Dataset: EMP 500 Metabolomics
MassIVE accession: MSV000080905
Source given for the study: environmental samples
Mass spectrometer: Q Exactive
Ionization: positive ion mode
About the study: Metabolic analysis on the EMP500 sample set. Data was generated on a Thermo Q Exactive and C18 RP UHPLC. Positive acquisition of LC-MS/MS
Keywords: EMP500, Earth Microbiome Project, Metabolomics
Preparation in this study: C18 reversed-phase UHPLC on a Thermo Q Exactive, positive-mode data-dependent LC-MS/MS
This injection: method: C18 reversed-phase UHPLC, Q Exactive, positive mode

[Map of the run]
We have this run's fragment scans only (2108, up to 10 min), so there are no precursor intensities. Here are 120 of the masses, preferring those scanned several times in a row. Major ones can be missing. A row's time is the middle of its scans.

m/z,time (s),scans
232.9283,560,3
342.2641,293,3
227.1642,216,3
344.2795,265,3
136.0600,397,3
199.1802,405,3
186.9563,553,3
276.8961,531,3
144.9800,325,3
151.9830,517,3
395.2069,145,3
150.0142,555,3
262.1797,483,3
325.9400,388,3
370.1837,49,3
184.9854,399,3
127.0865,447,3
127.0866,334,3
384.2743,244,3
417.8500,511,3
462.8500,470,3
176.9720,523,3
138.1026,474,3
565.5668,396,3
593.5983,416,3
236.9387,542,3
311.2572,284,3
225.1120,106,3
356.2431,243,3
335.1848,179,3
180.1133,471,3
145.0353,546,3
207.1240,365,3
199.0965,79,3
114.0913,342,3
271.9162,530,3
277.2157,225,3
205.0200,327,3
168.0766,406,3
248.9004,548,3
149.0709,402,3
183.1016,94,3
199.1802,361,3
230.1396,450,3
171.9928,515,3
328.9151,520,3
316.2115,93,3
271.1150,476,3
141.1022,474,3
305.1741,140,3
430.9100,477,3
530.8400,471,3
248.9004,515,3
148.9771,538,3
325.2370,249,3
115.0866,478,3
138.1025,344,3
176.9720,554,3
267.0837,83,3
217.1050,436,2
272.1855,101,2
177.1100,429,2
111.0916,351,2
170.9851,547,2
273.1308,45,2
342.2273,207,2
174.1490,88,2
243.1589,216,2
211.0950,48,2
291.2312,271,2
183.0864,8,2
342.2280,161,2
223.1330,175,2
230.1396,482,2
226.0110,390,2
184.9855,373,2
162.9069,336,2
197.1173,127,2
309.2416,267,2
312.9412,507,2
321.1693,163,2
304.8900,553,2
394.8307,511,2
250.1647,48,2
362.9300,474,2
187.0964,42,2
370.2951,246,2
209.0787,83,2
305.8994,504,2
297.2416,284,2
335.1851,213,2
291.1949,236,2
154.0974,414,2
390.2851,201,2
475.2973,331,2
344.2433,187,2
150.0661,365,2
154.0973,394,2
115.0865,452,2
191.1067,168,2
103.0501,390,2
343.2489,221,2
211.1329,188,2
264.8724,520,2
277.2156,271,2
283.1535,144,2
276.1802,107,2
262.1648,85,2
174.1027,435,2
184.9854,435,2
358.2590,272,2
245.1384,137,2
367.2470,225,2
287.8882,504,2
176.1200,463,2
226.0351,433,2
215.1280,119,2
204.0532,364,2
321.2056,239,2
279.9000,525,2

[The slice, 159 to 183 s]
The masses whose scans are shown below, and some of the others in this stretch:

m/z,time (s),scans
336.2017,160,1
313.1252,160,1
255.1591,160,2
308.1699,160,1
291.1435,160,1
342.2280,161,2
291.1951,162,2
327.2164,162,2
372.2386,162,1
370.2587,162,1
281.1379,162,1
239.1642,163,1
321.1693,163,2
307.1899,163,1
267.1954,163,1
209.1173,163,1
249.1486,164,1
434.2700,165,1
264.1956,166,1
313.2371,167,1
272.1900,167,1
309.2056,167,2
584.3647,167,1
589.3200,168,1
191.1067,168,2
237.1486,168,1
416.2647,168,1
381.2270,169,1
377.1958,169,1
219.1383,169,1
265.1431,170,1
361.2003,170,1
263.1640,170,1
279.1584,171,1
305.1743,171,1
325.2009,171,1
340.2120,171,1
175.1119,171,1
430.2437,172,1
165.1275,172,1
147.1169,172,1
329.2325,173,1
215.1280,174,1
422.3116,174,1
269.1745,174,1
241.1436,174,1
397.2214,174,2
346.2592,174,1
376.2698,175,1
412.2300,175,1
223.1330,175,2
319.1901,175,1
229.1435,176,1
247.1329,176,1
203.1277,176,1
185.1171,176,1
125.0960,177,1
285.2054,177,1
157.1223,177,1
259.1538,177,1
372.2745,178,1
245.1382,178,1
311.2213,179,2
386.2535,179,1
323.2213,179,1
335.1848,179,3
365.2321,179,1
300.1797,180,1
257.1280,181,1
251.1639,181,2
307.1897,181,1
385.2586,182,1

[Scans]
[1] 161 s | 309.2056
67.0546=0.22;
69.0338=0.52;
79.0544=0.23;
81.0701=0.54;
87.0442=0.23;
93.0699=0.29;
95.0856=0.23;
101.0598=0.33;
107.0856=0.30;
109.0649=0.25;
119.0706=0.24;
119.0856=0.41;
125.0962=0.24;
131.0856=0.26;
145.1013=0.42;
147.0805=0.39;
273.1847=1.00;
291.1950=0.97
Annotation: Composition C18H29O4+; not identified further. Possibly formed in the source. Confidence 1.00.
Fragment ions:
  291.1950: C18H27O3+ loss of H2O
  273.1847: C18H25O2+ loss of 2 H2O
  147.0805: C10H11O+ loss of C8H18O3
  145.1013: C11H13+ loss of C7H16O4
  131.0856: C10H11+ loss of C8H18O4
  125.0962: C8H13O+ loss of C10H16O3
  119.0856: C9H11+ loss of C9H18O4
  119.0706: C5H11O3+ loss of C13H18O
  109.0649: C7H9O+
  107.0856: C8H11+
  101.0598: C5H9O2+
  95.0856: C7H11+
  93.0699: C7H9+
  87.0442: C4H7O2+
  81.0701: C6H9+
  79.0544: C6H7+
  69.0338: C4H5O+
  67.0546: C5H7+

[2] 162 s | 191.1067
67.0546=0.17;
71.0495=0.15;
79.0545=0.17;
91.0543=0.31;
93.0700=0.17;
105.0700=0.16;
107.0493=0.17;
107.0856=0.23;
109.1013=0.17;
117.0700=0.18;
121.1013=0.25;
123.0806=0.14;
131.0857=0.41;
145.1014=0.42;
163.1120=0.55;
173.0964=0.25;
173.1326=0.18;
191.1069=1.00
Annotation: Composition C12H15O2+; not identified further. Confidence 1.00.
Fragment ions:
  191.1069: precursor
  173.0964: C12H13O+ loss of H2O
  163.1120: C11H15O+ loss of CO
  145.1014: C11H13+ loss of CH2O2
  131.0857: C10H11+ loss of C2H4O2
  123.0806: C8H11O+ loss of C4H4O
  121.1013: C9H13+ loss of C3H2O2
  117.0700: C9H9+ loss of C3H6O2
  109.1013: C8H13+ loss of C4H2O2
  107.0856: C8H11+ loss of C4H4O2
  107.0493: C7H7O+ loss of C5H8O
  105.0700: C8H9+ loss of C4H6O2
  93.0700: C7H9+ loss of C5H6O2
  91.0543: C7H7+ loss of C5H8O2
  79.0545: C6H7+ loss of C6H8O2
  71.0495: C4H7O+ loss of C8H8O
  67.0546: C5H7+ loss of C7H8O2

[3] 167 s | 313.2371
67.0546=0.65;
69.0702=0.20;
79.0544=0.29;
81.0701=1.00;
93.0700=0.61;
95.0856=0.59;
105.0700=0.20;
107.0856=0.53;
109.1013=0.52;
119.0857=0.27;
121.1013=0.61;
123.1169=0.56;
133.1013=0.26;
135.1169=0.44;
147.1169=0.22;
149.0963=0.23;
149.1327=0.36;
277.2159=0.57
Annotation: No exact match. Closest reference: FA 18:2;O3 ([M+H-H2O]+ 311.2217), shifted by +2.0157 (+H2). 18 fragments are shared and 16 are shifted. That gives C18H33O4+. Likely change: two more hydrogens (a reduced form). Treat the relationship as a lead only.
Fragment ions:
  277.2159: C18H29O2+ loss of 2 H2O
  149.1327: C11H17+ loss of C7H16O4
  149.0963: C10H13O+
  147.1169: C11H15+
  135.1169: C10H15+ loss of C8H18O4
  133.1013: C10H13+
  123.1169: C9H15+ loss of C9H18O4
  121.1013: C9H13+ loss of C9H20O4
  119.0857: C9H11+
  109.1013: C8H13+
  107.0856: C8H11+
  105.0700: C8H9+
  95.0856: C7H11+
  93.0700: C7H9+
  81.0701: C6H9+
  79.0544: C6H7+
  69.0702: C5H9+
  67.0546: C5H7+

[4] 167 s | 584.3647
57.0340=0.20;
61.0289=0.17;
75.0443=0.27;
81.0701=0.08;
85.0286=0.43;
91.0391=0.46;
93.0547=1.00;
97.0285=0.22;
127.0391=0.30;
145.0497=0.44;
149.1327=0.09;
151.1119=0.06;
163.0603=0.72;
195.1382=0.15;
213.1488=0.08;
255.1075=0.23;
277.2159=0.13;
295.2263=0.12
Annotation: C27H54NO12+; most likely C27H50O12 as [M+NH4]+. No structure assigned. Confidence 0.97.
Fragment ions:
  295.2263: C18H31O3+
  277.2159: C18H29O2+
  255.1075: C9H19O8+
  213.1488: C12H21O3+
  195.1382: C12H19O2+
  163.0603: C6H11O5+
  151.1119: C10H15O+
  149.1327: C11H17+
  145.0497: C6H9O4+
  127.0391: C6H7O3+
  97.0285: C5H5O2+
  93.0547: C3H9O3+
  91.0391: C3H7O3+
  85.0286: C4H5O2+
  81.0701: C6H9+
  75.0443: C3H7O2+
  61.0289: C2H5O2+
  57.0340: C3H5O+

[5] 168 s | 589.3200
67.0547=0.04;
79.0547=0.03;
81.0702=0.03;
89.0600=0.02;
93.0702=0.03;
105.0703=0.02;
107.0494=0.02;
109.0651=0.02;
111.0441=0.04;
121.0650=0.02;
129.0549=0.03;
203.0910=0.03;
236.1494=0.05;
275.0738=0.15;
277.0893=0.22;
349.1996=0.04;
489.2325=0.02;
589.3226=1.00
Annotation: Appears at about the same time as scan 4, and the two masses fit one molecule, C27H50O12, as [M+NH4]+ there and [M+Na]+ here. The ion is then C27H50NaO12+.
Fragment ions:
  589.3226: precursor
  489.2325: C21H38NaO11+ loss of C6H12O
  349.1996: C18H30NaO5+
  277.0893: C9H18NaO8+
  275.0738: C9H16NaO8+
  203.0910: C9H15O5+
  129.0549: C6H9O3+
  121.0650: C8H9O+
  111.0441: C6H7O2+
  109.0651: C7H9O+
  107.0494: C7H7O+
  105.0703: C8H9+
  93.0702: C7H9+
  89.0600: C4H9O2+
  81.0702: C6H9+
  79.0547: C6H7+
  67.0547: C5H7+

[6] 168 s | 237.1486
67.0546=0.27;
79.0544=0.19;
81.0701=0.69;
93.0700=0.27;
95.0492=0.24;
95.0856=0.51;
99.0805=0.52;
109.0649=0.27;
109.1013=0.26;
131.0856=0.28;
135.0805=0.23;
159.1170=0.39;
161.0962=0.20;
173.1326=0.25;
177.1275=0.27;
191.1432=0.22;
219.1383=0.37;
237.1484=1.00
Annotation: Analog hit: 8-[3-oxo-2-[(E)-pent-2-enyl]cyclopenten-1-yl]octanoic acid | CCC=CCC1=C(CCCCCCCC(=O)O)CCC1=O | [M+H]+ | delta -56.0626 | -C4H8. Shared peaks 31, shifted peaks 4. Likely C14H20O3, observed as [M+H]+. Treat the relationship as a lead only.
Fragment ions:
  237.1484: precursor
  219.1383: C14H19O2+ loss of H2O
  191.1432: C13H19O+ loss of CH2O2
  177.1275: C12H17O+ loss of C2H4O2
  173.1326: C13H17+ loss of CH2O2 + H2O
  159.1170: C12H15+ loss of C2H6O3
  135.0805: C9H11O+ loss of C5H10O2
  131.0856: C10H11+ loss of C4H10O3
  109.1013: C8H13+ loss of C6H8O3
  109.0649: C7H9O+ loss of C7H12O2
  95.0856: C7H11+ loss of C7H10O3
  95.0492: C6H7O+ loss of C8H14O2
  93.0700: C7H9+ loss of C7H12O3
  81.0701: C6H9+ loss of C8H12O3
  79.0544: C6H7+ loss of C8H14O3

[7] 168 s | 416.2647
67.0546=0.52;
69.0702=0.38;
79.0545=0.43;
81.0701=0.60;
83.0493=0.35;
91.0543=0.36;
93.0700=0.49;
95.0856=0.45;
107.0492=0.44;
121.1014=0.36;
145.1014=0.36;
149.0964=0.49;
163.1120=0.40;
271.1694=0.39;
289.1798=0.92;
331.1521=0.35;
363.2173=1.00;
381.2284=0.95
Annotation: C21H38NO7+; most likely C21H34O7 as [M+NH4]+. No structure assigned. This scan alone may not settle the call. Confidence 0.90.
Fragment ions:
  381.2284: C21H33O6+ loss of H2O + NH3
  363.2173: C21H31O5+ loss of 2 H2O + NH3
  289.1798: C18H25O3+
  271.1694: C18H23O2+
  163.1120: C11H15O+
  149.0964: C10H13O+
  145.1014: C11H13+
  121.1014: C9H13+
  107.0492: C7H7O+
  95.0856: C7H11+
  93.0700: C7H9+
  91.0543: C7H7+
  83.0493: C5H7O+
  81.0701: C6H9+
  79.0545: C6H7+
  69.0702: C5H9+
  67.0546: C5H7+

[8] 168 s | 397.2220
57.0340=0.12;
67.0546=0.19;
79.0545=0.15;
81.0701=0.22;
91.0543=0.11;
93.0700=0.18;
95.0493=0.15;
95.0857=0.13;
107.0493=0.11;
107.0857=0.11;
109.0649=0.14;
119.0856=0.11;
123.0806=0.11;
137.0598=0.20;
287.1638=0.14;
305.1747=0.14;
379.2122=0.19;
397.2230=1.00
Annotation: C21H33O7+; most likely C21H32O7 as [M+H]+. No structure assigned. Confidence 0.83.
Fragment ions:
  397.2230: precursor
  379.2122: C21H31O6+ loss of H2O
  305.1747: C18H25O4+ loss of C3H8O3
  287.1638: C18H23O3+
  137.0598: C8H9O2+
  123.0806: C8H11O+
  119.0856: C9H11+
  109.0649: C7H9O+
  107.0857: C8H11+
  107.0493: C7H7O+
  95.0857: C7H11+
  95.0493: C6H7O+
  93.0700: C7H9+
  91.0543: C7H7+
  81.0701: C6H9+
  79.0545: C6H7+
  67.0546: C5H7+
  57.0340: C3H5O+

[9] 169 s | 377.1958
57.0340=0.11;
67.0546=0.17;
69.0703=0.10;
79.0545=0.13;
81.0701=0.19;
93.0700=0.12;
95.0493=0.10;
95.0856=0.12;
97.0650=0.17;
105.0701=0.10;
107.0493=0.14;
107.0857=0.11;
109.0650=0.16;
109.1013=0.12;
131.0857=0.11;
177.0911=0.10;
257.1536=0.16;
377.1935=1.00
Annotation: Composition C21H29O6+; not identified further. Confidence 1.00.
Fragment ions:
  377.1935: precursor
  257.1536: C17H21O2+ loss of C4H8O4
  177.0911: C11H13O2+
  131.0857: C10H11+
  109.1013: C8H13+
  109.0650: C7H9O+
  107.0857: C8H11+
  107.0493: C7H7O+
  105.0701: C8H9+
  97.0650: C6H9O+
  95.0856: C7H11+
  95.0493: C6H7O+
  93.0700: C7H9+
  81.0701: C6H9+
  79.0545: C6H7+
  69.0703: C5H9+
  67.0546: C5H7+
  57.0340: C3H5O+

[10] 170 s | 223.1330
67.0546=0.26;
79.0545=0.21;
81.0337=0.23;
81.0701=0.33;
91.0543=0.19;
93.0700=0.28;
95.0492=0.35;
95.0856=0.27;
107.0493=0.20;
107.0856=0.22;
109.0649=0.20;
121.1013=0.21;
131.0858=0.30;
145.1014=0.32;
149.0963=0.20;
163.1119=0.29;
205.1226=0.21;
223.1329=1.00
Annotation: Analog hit: Dihydroartemisinin | CC1CCC2C(C)C(O)OC3OC4(C)CCC1C32OO4 | [M+H-H2O]+ | delta -44.0262 | -C2H4O. (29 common, 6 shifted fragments) Ion formula C13H19O3+. The formula is firmer than the structure.
Fragment ions:
  223.1329: precursor
  205.1226: C13H17O2+ loss of H2O
  163.1119: C11H15O+ loss of C2H4O2
  149.0963: C10H13O+ loss of C3H6O2
  145.1014: C11H13+ loss of C2H6O3
  131.0858: C10H11+ loss of C3H8O3
  121.1013: C9H13+ loss of C4H6O3
  109.0649: C7H9O+ loss of C6H10O2
  107.0856: C8H11+ loss of C5H8O3
  107.0493: C7H7O+ loss of C6H12O2
  95.0856: C7H11+ loss of C6H8O3
  95.0492: C6H7O+ loss of C7H12O2
  93.0700: C7H9+ loss of C6H10O3
  91.0543: C7H7+ loss of C6H12O3
  81.0701: C6H9+ loss of C7H10O3
  79.0545: C6H7+ loss of C7H12O3
  67.0546: C5H7+ loss of C8H12O3

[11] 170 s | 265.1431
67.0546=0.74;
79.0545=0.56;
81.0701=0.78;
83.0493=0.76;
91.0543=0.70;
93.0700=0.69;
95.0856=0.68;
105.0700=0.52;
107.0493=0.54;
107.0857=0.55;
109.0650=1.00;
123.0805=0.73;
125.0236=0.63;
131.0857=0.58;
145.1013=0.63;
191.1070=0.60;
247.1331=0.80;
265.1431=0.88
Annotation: Composition C15H21O4+; not identified further. Confidence 1.00.
Fragment ions:
  265.1431: precursor
  247.1331: C15H19O3+ loss of H2O
  191.1070: C12H15O2+ loss of C3H6O2
  145.1013: C11H13+ loss of C4H8O4
  131.0857: C10H11+ loss of C5H10O4
  125.0236: C6H5O3+ loss of C9H16O
  123.0805: C8H11O+ loss of C7H10O3
  109.0650: C7H9O+ loss of C8H12O3
  107.0857: C8H11+ loss of C7H10O4
  107.0493: C7H7O+ loss of C8H14O3
  105.0700: C8H9+ loss of C7H12O4
  95.0856: C7H11+ loss of C8H10O4
  93.0700: C7H9+ loss of C8H12O4
  91.0543: C7H7+ loss of C8H14O4
  83.0493: C5H7O+ loss of C10H14O3
  81.0701: C6H9+ loss of C9H12O4
  79.0545: C6H7+ loss of C9H14O4
  67.0546: C5H7+ loss of C10H14O4

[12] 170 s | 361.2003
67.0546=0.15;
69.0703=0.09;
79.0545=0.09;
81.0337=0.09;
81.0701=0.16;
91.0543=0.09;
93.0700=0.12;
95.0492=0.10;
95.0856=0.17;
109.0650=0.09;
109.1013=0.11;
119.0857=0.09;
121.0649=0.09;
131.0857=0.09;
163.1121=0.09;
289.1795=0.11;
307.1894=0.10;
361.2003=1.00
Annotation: Composition C21H29O5+; not identified further. Confidence 1.00.
Fragment ions:
  361.2003: precursor
  307.1894: C18H27O4+ loss of C3H2O
  289.1795: C18H25O3+ loss of C3H4O2
  163.1121: C11H15O+ loss of C10H14O4
  131.0857: C10H11+
  121.0649: C8H9O+
  119.0857: C9H11+
  109.1013: C8H13+
  109.0650: C7H9O+
  95.0856: C7H11+
  95.0492: C6H7O+
  93.0700: C7H9+
  91.0543: C7H7+
  81.0701: C6H9+
  81.0337: C5H5O+
  79.0545: C6H7+
  69.0703: C5H9+
  67.0546: C5H7+
Candidates for C21H28O5 [M+H]+, with the chance of each:
  Cortisone, CC12CCC(=O)C=C1CCC1C2C(=O)CC2(C)C1CCC2(O)C(=O)CO, p=17%
  Aldosterone, CC12CCC(=O)C=C1CCC1C2C(O)CC2(C=O)C(C(=O)CO)CCC12, p=5%
  none of these, p=78%

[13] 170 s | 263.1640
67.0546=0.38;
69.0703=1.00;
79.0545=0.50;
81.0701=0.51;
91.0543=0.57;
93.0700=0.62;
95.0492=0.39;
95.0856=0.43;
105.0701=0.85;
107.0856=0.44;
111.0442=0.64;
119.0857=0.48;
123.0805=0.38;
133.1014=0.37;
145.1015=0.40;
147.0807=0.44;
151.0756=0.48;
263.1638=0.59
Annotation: Composition C16H23O3+; not identified further. Confidence 1.00.
Fragment ions:
  263.1638: precursor
  151.0756: C9H11O2+ loss of C7H12O
  147.0807: C10H11O+ loss of C6H12O2
  145.1015: C11H13+ loss of C5H10O3
  133.1014: C10H13+ loss of C6H10O3
  123.0805: C8H11O+ loss of C8H12O2
  119.0857: C9H11+ loss of C7H12O3
  111.0442: C6H7O2+ loss of C10H16O
  107.0856: C8H11+ loss of C8H12O3
  105.0701: C8H9+ loss of C8H14O3
  95.0856: C7H11+ loss of C9H12O3
  95.0492: C6H7O+ loss of C10H16O2
  93.0700: C7H9+ loss of C9H14O3
  91.0543: C7H7+ loss of C9H16O3
  81.0701: C6H9+ loss of C10H14O3
  79.0545: C6H7+ loss of C10H16O3
  69.0703: C5H9+ loss of C11H14O3
  67.0546: C5H7+ loss of C11H16O3

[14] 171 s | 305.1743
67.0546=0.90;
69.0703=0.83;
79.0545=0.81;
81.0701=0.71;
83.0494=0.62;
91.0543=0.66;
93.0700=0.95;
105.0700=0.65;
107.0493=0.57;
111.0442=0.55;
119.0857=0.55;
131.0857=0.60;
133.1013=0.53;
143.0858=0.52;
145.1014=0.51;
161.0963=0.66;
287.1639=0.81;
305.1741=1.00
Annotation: Composition C18H25O4+; not identified further. Confidence 1.00.
Fragment ions:
  305.1741: precursor
  287.1639: C18H23O3+ loss of H2O
  161.0963: C11H13O+ loss of C7H12O3
  145.1014: C11H13+ loss of C7H12O4
  143.0858: C11H11+ loss of C7H14O4
  133.1013: C10H13+ loss of C8H12O4
  131.0857: C10H11+ loss of C8H14O4
  119.0857: C9H11+ loss of C9H14O4
  111.0442: C6H7O2+ loss of C12H18O2
  107.0493: C7H7O+ loss of C11H18O3
  105.0700: C8H9+
  93.0700: C7H9+
  91.0543: C7H7+
  83.0494: C5H7O+
  81.0701: C6H9+
  79.0545: C6H7+
  69.0703: C5H9+
  67.0546: C5H7+

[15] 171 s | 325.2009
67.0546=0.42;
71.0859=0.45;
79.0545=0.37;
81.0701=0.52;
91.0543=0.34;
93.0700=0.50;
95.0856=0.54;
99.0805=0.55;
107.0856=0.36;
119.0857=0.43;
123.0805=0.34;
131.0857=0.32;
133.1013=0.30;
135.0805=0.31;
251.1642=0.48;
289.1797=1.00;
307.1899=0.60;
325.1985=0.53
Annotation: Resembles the [M+H-2H2O]+ spectrum of FA 18:2;O3 (m/z 293.2111); the precursor differs by +O2. 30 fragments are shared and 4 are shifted. Ion formula C18H29O5+. The link is tentative.
Fragment ions:
  325.1985: precursor
  307.1899: C18H27O4+ loss of H2O
  289.1797: C18H25O3+ loss of 2 H2O
  135.0805: C9H11O+ loss of C9H18O4
  133.1013: C10H13+ loss of C8H16O5
  131.0857: C10H11+ loss of C8H18O5
  123.0805: C8H11O+
  119.0857: C9H11+
  107.0856: C8H11+
  95.0856: C7H11+
  93.0700: C7H9+
  91.0543: C7H7+
  81.0701: C6H9+
  79.0545: C6H7+
  67.0546: C5H7+

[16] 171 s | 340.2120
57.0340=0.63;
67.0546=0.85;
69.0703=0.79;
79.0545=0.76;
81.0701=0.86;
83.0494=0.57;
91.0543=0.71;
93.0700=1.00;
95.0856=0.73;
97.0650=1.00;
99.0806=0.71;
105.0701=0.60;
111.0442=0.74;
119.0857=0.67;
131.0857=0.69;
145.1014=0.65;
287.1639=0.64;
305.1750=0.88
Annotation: Ion formula probably C18H30NO5+. Confidence 0.69.
Fragment ions:
  305.1750: C18H25O4+ loss of H2O + NH3
  287.1639: C18H23O3+ loss of 2 H2O + NH3
  145.1014: C11H13+ loss of C7H17NO5
  131.0857: C10H11+
  119.0857: C9H11+
  111.0442: C6H7O2+
  105.0701: C8H9+
  99.0806: C6H11O+
  97.0650: C6H9O+
  95.0856: C7H11+
  93.0700: C7H9+
  91.0543: C7H7+
  83.0494: C5H7O+
  81.0701: C6H9+
  79.0545: C6H7+
  69.0703: C5H9+
  67.0546: C5H7+
  57.0340: C3H5O+

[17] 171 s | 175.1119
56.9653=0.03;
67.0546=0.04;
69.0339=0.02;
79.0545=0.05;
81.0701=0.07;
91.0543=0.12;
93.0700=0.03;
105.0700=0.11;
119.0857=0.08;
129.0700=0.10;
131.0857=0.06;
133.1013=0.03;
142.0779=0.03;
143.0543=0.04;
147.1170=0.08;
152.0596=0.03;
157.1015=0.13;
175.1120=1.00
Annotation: Composition C12H15O+; not identified further. Confidence 1.00.
Fragment ions:
  175.1120: precursor
  157.1015: C12H13+ loss of H2O
  147.1170: C11H15+ loss of CO
  142.0779: C11H10+•
  133.1013: C10H13+ loss of C2H2O
  131.0857: C10H11+ loss of C2H4O
  129.0700: C10H9+ loss of C2H6O
  119.0857: C9H11+ loss of C3H4O
  105.0700: C8H9+ loss of C4H6O
  93.0700: C7H9+ loss of C5H6O
  91.0543: C7H7+ loss of C5H8O
  81.0701: C6H9+ loss of C6H6O
  79.0545: C6H7+ loss of C6H8O
  69.0339: C4H5O+ loss of C8H10
  67.0546: C5H7+ loss of C7H8O

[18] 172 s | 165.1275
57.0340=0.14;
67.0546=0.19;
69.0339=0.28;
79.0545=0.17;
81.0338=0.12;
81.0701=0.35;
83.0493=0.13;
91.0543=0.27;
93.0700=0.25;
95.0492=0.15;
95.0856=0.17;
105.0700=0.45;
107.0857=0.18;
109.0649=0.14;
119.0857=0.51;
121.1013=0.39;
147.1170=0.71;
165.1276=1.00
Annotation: Composition C11H17O+; not identified further. Confidence 1.00. Class: Organooxygen compounds.
Fragment ions:
  165.1276: precursor
  147.1170: C11H15+ loss of H2O
  121.1013: C9H13+ loss of C2H4O
  119.0857: C9H11+ loss of C2H6O
  109.0649: C7H9O+ loss of C4H8
  107.0857: C8H11+ loss of C3H6O
  105.0700: C8H9+ loss of C3H8O
  95.0856: C7H11+ loss of C4H6O
  95.0492: C6H7O+ loss of C5H10
  93.0700: C7H9+ loss of C4H8O
  91.0543: C7H7+ loss of C4H10O
  83.0493: C5H7O+ loss of C6H10
  81.0701: C6H9+ loss of C5H8O
  81.0338: C5H5O+ loss of C6H12
  79.0545: C6H7+ loss of C5H10O
  69.0339: C4H5O+ loss of C7H12
  67.0546: C5H7+ loss of C6H10O
  57.0340: C3H5O+ loss of C8H12

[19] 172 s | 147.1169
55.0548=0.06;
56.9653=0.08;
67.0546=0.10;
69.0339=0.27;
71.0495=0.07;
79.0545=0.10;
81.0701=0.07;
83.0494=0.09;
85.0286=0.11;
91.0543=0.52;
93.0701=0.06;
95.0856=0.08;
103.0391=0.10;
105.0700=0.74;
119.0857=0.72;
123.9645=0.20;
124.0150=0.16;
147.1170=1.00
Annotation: Composition C11H15+; not identified further. Confidence 1.00.
Fragment ions:
  147.1170: precursor
  119.0857: C9H11+ loss of C2H4
  105.0700: C8H9+ loss of C3H6
  95.0856: C7H11+ loss of C4H4
  93.0701: C7H9+ loss of C4H6
  91.0543: C7H7+ loss of C4H8
  81.0701: C6H9+ loss of C5H6
  79.0545: C6H7+ loss of C5H8
  67.0546: C5H7+ loss of C6H8
  55.0548: C4H7+ loss of C7H8

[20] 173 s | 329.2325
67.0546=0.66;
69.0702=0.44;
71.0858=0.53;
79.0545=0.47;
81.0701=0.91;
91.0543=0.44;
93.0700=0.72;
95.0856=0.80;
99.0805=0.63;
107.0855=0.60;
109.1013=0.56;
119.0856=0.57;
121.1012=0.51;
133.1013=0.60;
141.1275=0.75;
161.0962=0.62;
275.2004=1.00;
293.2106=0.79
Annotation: Composition C18H33O5+; not identified further. Confidence 0.99.
Fragment ions:
  293.2106: C18H29O3+ loss of 2 H2O
  275.2004: C18H27O2+ loss of 3 H2O
  161.0962: C11H13O+
  141.1275: C9H17O+ loss of C9H16O4
  133.1013: C10H13+
  121.1012: C9H13+
  119.0856: C9H11+
  109.1013: C8H13+
  107.0855: C8H11+
  99.0805: C6H11O+
  95.0856: C7H11+
  93.0700: C7H9+
  91.0543: C7H7+
  81.0701: C6H9+
  79.0545: C6H7+
  71.0858: C5H11+
  69.0702: C5H9+
  67.0546: C5H7+

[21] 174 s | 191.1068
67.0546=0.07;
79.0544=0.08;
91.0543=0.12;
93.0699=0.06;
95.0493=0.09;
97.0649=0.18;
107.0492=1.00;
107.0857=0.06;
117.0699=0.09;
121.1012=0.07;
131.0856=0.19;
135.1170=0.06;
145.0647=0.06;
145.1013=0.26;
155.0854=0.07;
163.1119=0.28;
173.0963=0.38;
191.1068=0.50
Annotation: Composition C12H15O2+; not identified further. Confidence 1.00.
Fragment ions:
  191.1068: precursor
  173.0963: C12H13O+ loss of H2O
  163.1119: C11H15O+ loss of CO
  155.0854: C12H11+ loss of 2 H2O
  145.1013: C11H13+ loss of CH2O2
  145.0647: C10H9O+ loss of C2H6O
  135.1170: C10H15+ loss of C2O2
  131.0856: C10H11+ loss of C2H4O2
  121.1012: C9H13+ loss of C3H2O2
  117.0699: C9H9+ loss of C3H6O2
  107.0857: C8H11+ loss of C4H4O2
  107.0492: C7H7O+ loss of C5H8O
  97.0649: C6H9O+ loss of C6H6O
  95.0493: C6H7O+ loss of C6H8O
  93.0699: C7H9+ loss of C5H6O2
  91.0543: C7H7+ loss of C5H8O2
  79.0544: C6H7+ loss of C6H8O2
  67.0546: C5H7+ loss of C7H8O2

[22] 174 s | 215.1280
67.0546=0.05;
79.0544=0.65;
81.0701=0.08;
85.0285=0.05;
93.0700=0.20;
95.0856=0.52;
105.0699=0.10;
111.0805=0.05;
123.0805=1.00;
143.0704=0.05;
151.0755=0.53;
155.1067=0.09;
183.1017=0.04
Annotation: C11H19O4+; most likely C11H18O4 as [M+H]+. No structure assigned. Confidence 0.96.
Fragment ions:
  183.1017: C10H15O3+ loss of CH4O
  155.1067: C9H15O2+ loss of C2H4O2
  151.0755: C9H11O2+
  143.0704: C7H11O3+ loss of C4H8O
  123.0805: C8H11O+ loss of C3H8O3
  111.0805: C7H11O+ loss of C4H8O3
  105.0699: C8H9+
  95.0856: C7H11+ loss of C4H8O4
  93.0700: C7H9+ loss of C4H10O4
  85.0285: C4H5O2+ loss of C7H14O2
  81.0701: C6H9+ loss of C5H10O4
  79.0544: C6H7+ loss of C5H12O4
  67.0546: C5H7+ loss of C6H12O4

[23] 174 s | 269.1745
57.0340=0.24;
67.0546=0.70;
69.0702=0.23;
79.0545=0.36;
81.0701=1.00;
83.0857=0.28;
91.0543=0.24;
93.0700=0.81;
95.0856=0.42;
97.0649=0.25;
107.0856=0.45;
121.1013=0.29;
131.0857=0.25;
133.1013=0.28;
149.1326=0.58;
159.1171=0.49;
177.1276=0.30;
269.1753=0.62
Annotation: Composition C15H25O4+; not identified further. Confidence 1.00.
Fragment ions:
  269.1753: precursor
  177.1276: C12H17O+ loss of C3H8O3
  159.1171: C12H15+
  149.1326: C11H17+ loss of C4H8O4
  133.1013: C10H13+ loss of C5H12O4
  131.0857: C10H11+
  121.1013: C9H13+ loss of C6H12O4
  107.0856: C8H11+ loss of C7H14O4
  97.0649: C6H9O+ loss of C9H16O3
  95.0856: C7H11+ loss of C8H14O4
  93.0700: C7H9+ loss of C8H16O4
  91.0543: C7H7+ loss of C8H18O4
  83.0857: C6H11+ loss of C9H14O4
  81.0701: C6H9+ loss of C9H16O4
  79.0545: C6H7+ loss of C9H18O4
  69.0702: C5H9+
  67.0546: C5H7+
  57.0340: C3H5O+

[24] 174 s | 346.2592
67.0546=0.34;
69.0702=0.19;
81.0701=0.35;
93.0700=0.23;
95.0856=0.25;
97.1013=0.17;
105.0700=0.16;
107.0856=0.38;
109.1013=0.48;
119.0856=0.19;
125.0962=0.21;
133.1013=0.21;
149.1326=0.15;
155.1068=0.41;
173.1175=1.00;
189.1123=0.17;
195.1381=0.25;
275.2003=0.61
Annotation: C18H36NO5+; most likely C18H32O5 as [M+NH4]+. No structure assigned. Confidence 0.99. Class: Fatty Acyls.
Fragment ions:
  275.2003: C18H27O2+
  189.1123: C9H17O4+ loss of C9H19NO
  173.1175: C9H17O3+ loss of C9H19NO2
  155.1068: C9H15O2+ loss of C9H21NO3
  149.1326: C11H17+
  133.1013: C10H13+
  125.0962: C8H13O+
  119.0856: C9H11+
  109.1013: C8H13+
  107.0856: C8H11+
  105.0700: C8H9+
  97.1013: C7H13+
  95.0856: C7H11+
  93.0700: C7H9+
  81.0701: C6H9+
  69.0702: C5H9+
  67.0546: C5H7+

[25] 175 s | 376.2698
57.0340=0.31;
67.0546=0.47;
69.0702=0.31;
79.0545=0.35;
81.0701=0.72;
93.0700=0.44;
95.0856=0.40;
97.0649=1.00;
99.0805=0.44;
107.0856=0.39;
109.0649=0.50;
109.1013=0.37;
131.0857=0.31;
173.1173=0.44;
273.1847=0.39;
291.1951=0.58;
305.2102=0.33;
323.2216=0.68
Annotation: C19H38NO6+; most likely C19H34O6 as [M+NH4]+. No structure assigned. Confidence 0.97.
Fragment ions:
  323.2216: C19H31O4+ loss of 2 H2O + NH3
  305.2102: C19H29O3+
  291.1951: C18H27O3+
  273.1847: C18H25O2+
  173.1173: C9H17O3+
  131.0857: C10H11+
  109.1013: C8H13+
  109.0649: C7H9O+
  107.0856: C8H11+
  99.0805: C6H11O+
  97.0649: C6H9O+
  95.0856: C7H11+
  93.0700: C7H9+
  81.0701: C6H9+
  79.0545: C6H7+
  69.0702: C5H9+
  67.0546: C5H7+
  57.0340: C3H5O+

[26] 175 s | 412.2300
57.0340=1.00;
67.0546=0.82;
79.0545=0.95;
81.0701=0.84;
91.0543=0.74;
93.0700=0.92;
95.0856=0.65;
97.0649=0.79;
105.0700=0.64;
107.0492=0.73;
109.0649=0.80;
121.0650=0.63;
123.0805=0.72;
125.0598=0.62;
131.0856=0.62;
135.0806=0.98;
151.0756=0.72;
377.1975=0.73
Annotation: C21H34NO7+; most likely C21H30O7 as [M+NH4]+. No structure assigned. Confidence 0.92.
Fragment ions:
  377.1975: C21H29O6+ loss of H2O + NH3
  151.0756: C9H11O2+
  135.0806: C9H11O+
  131.0856: C10H11+
  125.0598: C7H9O2+
  123.0805: C8H11O+
  121.0650: C8H9O+
  109.0649: C7H9O+
  107.0492: C7H7O+
  105.0700: C8H9+
  97.0649: C6H9O+
  95.0856: C7H11+
  93.0700: C7H9+
  91.0543: C7H7+
  81.0701: C6H9+
  79.0545: C6H7+
  67.0546: C5H7+
  57.0340: C3H5O+

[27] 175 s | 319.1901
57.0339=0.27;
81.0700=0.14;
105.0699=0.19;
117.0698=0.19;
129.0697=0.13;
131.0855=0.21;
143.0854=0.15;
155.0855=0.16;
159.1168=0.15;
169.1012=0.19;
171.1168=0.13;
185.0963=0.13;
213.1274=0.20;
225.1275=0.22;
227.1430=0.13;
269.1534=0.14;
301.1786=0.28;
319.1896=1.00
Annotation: Composition C19H27O4+; not identified further. Confidence 1.00.
Fragment ions:
  319.1896: precursor
  301.1786: C19H25O3+ loss of H2O
  269.1534: C18H21O2+
  227.1430: C16H19O+ loss of C3H8O3
  225.1275: C16H17O+
  213.1274: C15H17O+ loss of C4H10O3
  185.0963: C13H13O+ loss of C6H14O3
  171.1168: C13H15+ loss of C6H12O4
  169.1012: C13H13+ loss of C6H14O4
  159.1168: C12H15+ loss of C7H12O4
  155.0855: C12H11+ loss of C7H16O4
  143.0854: C11H11+ loss of C8H16O4
  131.0855: C10H11+ loss of C9H16O4
  129.0697: C10H9+ loss of C9H18O4
  117.0698: C9H9+
  105.0699: C8H9+
  81.0700: C6H9+
  57.0339: C3H5O+

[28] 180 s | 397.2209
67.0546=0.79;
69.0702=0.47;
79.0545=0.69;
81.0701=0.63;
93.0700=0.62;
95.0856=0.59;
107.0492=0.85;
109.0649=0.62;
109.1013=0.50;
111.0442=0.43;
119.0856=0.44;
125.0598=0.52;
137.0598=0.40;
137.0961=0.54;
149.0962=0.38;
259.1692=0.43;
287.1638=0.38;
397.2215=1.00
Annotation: C21H33O7+; most likely C21H32O7 as [M+H]+. No structure assigned. Confidence 0.83.
Fragment ions:
  397.2215: precursor
  287.1638: C18H23O3+
  259.1692: C17H23O2+ loss of C4H10O5
  149.0962: C10H13O+
  137.0961: C9H13O+
  137.0598: C8H9O2+
  125.0598: C7H9O2+
  119.0856: C9H11+
  111.0442: C6H7O2+
  109.1013: C8H13+
  109.0649: C7H9O+
  107.0492: C7H7O+
  95.0856: C7H11+
  93.0700: C7H9+
  81.0701: C6H9+
  79.0545: C6H7+
  69.0702: C5H9+
  67.0546: C5H7+

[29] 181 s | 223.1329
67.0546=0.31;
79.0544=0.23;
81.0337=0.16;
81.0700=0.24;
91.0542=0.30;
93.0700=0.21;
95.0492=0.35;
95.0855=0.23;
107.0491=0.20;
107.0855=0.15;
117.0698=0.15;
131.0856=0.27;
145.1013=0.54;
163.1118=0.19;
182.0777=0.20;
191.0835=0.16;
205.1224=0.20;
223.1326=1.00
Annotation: Composition C13H19O3+; not identified further. Confidence 1.00.
Fragment ions:
  223.1326: precursor
  205.1224: C13H17O2+ loss of H2O
  163.1118: C11H15O+ loss of C2H4O2
  145.1013: C11H13+ loss of C2H6O3
  131.0856: C10H11+ loss of C3H8O3
  117.0698: C9H9+ loss of C4H10O3
  107.0855: C8H11+ loss of C5H8O3
  107.0491: C7H7O+ loss of C6H12O2
  95.0855: C7H11+ loss of C6H8O3
  95.0492: C6H7O+ loss of C7H12O2
  93.0700: C7H9+ loss of C6H10O3
  91.0542: C7H7+ loss of C6H12O3
  81.0700: C6H9+ loss of C7H10O3
  81.0337: C5H5O+ loss of C8H14O2
  79.0544: C6H7+ loss of C7H12O3
  67.0546: C5H7+ loss of C8H12O3

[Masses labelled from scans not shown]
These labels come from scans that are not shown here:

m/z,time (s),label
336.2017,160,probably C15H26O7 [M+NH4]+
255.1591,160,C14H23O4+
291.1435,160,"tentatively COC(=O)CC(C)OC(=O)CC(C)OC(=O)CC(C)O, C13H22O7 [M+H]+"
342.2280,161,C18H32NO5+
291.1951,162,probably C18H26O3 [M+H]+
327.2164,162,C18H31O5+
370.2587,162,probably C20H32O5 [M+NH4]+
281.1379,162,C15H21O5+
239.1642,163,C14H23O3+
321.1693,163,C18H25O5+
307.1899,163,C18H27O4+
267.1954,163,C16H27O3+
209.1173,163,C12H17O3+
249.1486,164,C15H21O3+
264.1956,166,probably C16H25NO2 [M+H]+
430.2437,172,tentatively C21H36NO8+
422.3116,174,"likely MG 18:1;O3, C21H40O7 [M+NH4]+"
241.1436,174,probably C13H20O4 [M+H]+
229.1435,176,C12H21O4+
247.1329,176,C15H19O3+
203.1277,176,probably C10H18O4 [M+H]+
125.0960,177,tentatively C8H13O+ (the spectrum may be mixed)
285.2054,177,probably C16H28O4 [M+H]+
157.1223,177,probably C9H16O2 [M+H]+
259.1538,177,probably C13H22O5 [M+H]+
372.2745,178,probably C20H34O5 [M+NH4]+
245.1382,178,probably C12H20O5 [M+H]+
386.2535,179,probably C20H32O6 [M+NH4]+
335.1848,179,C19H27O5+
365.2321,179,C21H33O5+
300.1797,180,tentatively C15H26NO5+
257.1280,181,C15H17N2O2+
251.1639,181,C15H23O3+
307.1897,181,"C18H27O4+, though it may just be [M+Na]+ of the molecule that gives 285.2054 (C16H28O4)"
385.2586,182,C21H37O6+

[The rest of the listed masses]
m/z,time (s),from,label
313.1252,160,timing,probably [M+Na]+ of the molecule that gives 291.1435 (tentatively COC(=O)CC(C)OC(=O)CC(C)OC(=O)CC(C)O)
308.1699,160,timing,probably [M+NH4]+ of the molecule that gives 291.1435 (tentatively COC(=O)CC(C)OC(=O)CC(C)OC(=O)CC(C)O)
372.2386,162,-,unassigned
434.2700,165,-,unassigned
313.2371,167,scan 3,C18H33O4+
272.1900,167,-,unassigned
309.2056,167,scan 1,C18H29O4+
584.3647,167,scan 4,probably C27H50O12 [M+NH4]+
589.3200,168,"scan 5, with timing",probably [M+Na]+ of the molecule that gives 584.3647 (C27H50O12)
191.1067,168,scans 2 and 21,C12H15O2+
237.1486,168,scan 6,probably C14H20O3 [M+H]+
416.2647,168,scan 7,probably C21H34O7 [M+NH4]+
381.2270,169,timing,probably [M+H-H2O]+ of the molecule that gives 416.2647 (C21H34O7)
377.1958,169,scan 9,C21H29O6+
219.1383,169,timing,probably [M+H-H2O]+ of the molecule that gives 237.1486 (C14H20O3)
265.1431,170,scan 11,C15H21O4+
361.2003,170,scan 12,C21H29O5+
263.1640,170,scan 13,C16H23O3+
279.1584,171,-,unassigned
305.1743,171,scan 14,C18H25O4+
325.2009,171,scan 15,C18H29O5+
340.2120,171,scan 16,tentatively C18H30NO5+
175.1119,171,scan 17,C12H15O+
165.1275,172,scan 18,C11H17O+
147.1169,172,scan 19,C11H15+
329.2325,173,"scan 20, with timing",probably [M+H]+ of the molecule that gives 346.2592 (C18H32O5)
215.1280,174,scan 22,probably C11H18O4 [M+H]+
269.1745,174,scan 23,C15H25O4+
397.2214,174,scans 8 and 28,probably C21H32O7 [M+H]+
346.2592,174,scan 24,probably C18H32O5 [M+NH4]+
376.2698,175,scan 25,probably C19H34O6 [M+NH4]+
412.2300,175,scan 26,probably C21H30O7 [M+NH4]+
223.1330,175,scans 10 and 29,C13H19O3+
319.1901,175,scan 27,C19H27O4+
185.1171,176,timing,probably [M+H-H2O]+ of the molecule that gives 203.1277 (C10H18O4)
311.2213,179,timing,probably [M+H-H2O]+ of the molecule that gives 346.2592 (C18H32O5)
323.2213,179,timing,probably [M+H-2H2O]+ of the molecule that gives 376.2698 (C19H34O6)

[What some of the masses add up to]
- At 160 s, 3 masses probably come from one molecule, tentatively COC(=O)CC(C)OC(=O)CC(C)OC(=O)CC(C)O (C13H22O7): 291.1435 [M+H]+, 313.1252 [M+Na]+ and 308.1699 [M+NH4]+.
- At 167 s, 2 masses probably come from one molecule, C27H50O12: 584.3647 [M+NH4]+ and 589.3200 [M+Na]+.
- At 168 s, 2 masses probably come from one molecule, C14H20O3: 237.1486 [M+H]+ and 219.1383 [M+H-H2O]+.
- At 168 s, 2 masses probably come from one molecule, C21H34O7: 416.2647 [M+NH4]+ and 381.2270 [M+H-H2O]+.
- At 174 s, 3 masses probably come from one molecule, C18H32O5: 346.2592 [M+NH4]+, 329.2325 [M+H]+ and 311.2213 [M+H-H2O]+.
- At 175 s, 2 masses probably come from one molecule, C19H34O6: 376.2698 [M+NH4]+ and 323.2213 [M+H-2H2O]+.
- At 176 s, 2 masses probably come from one molecule, C10H18O4: 203.1277 [M+H]+ and 185.1171 [M+H-H2O]+.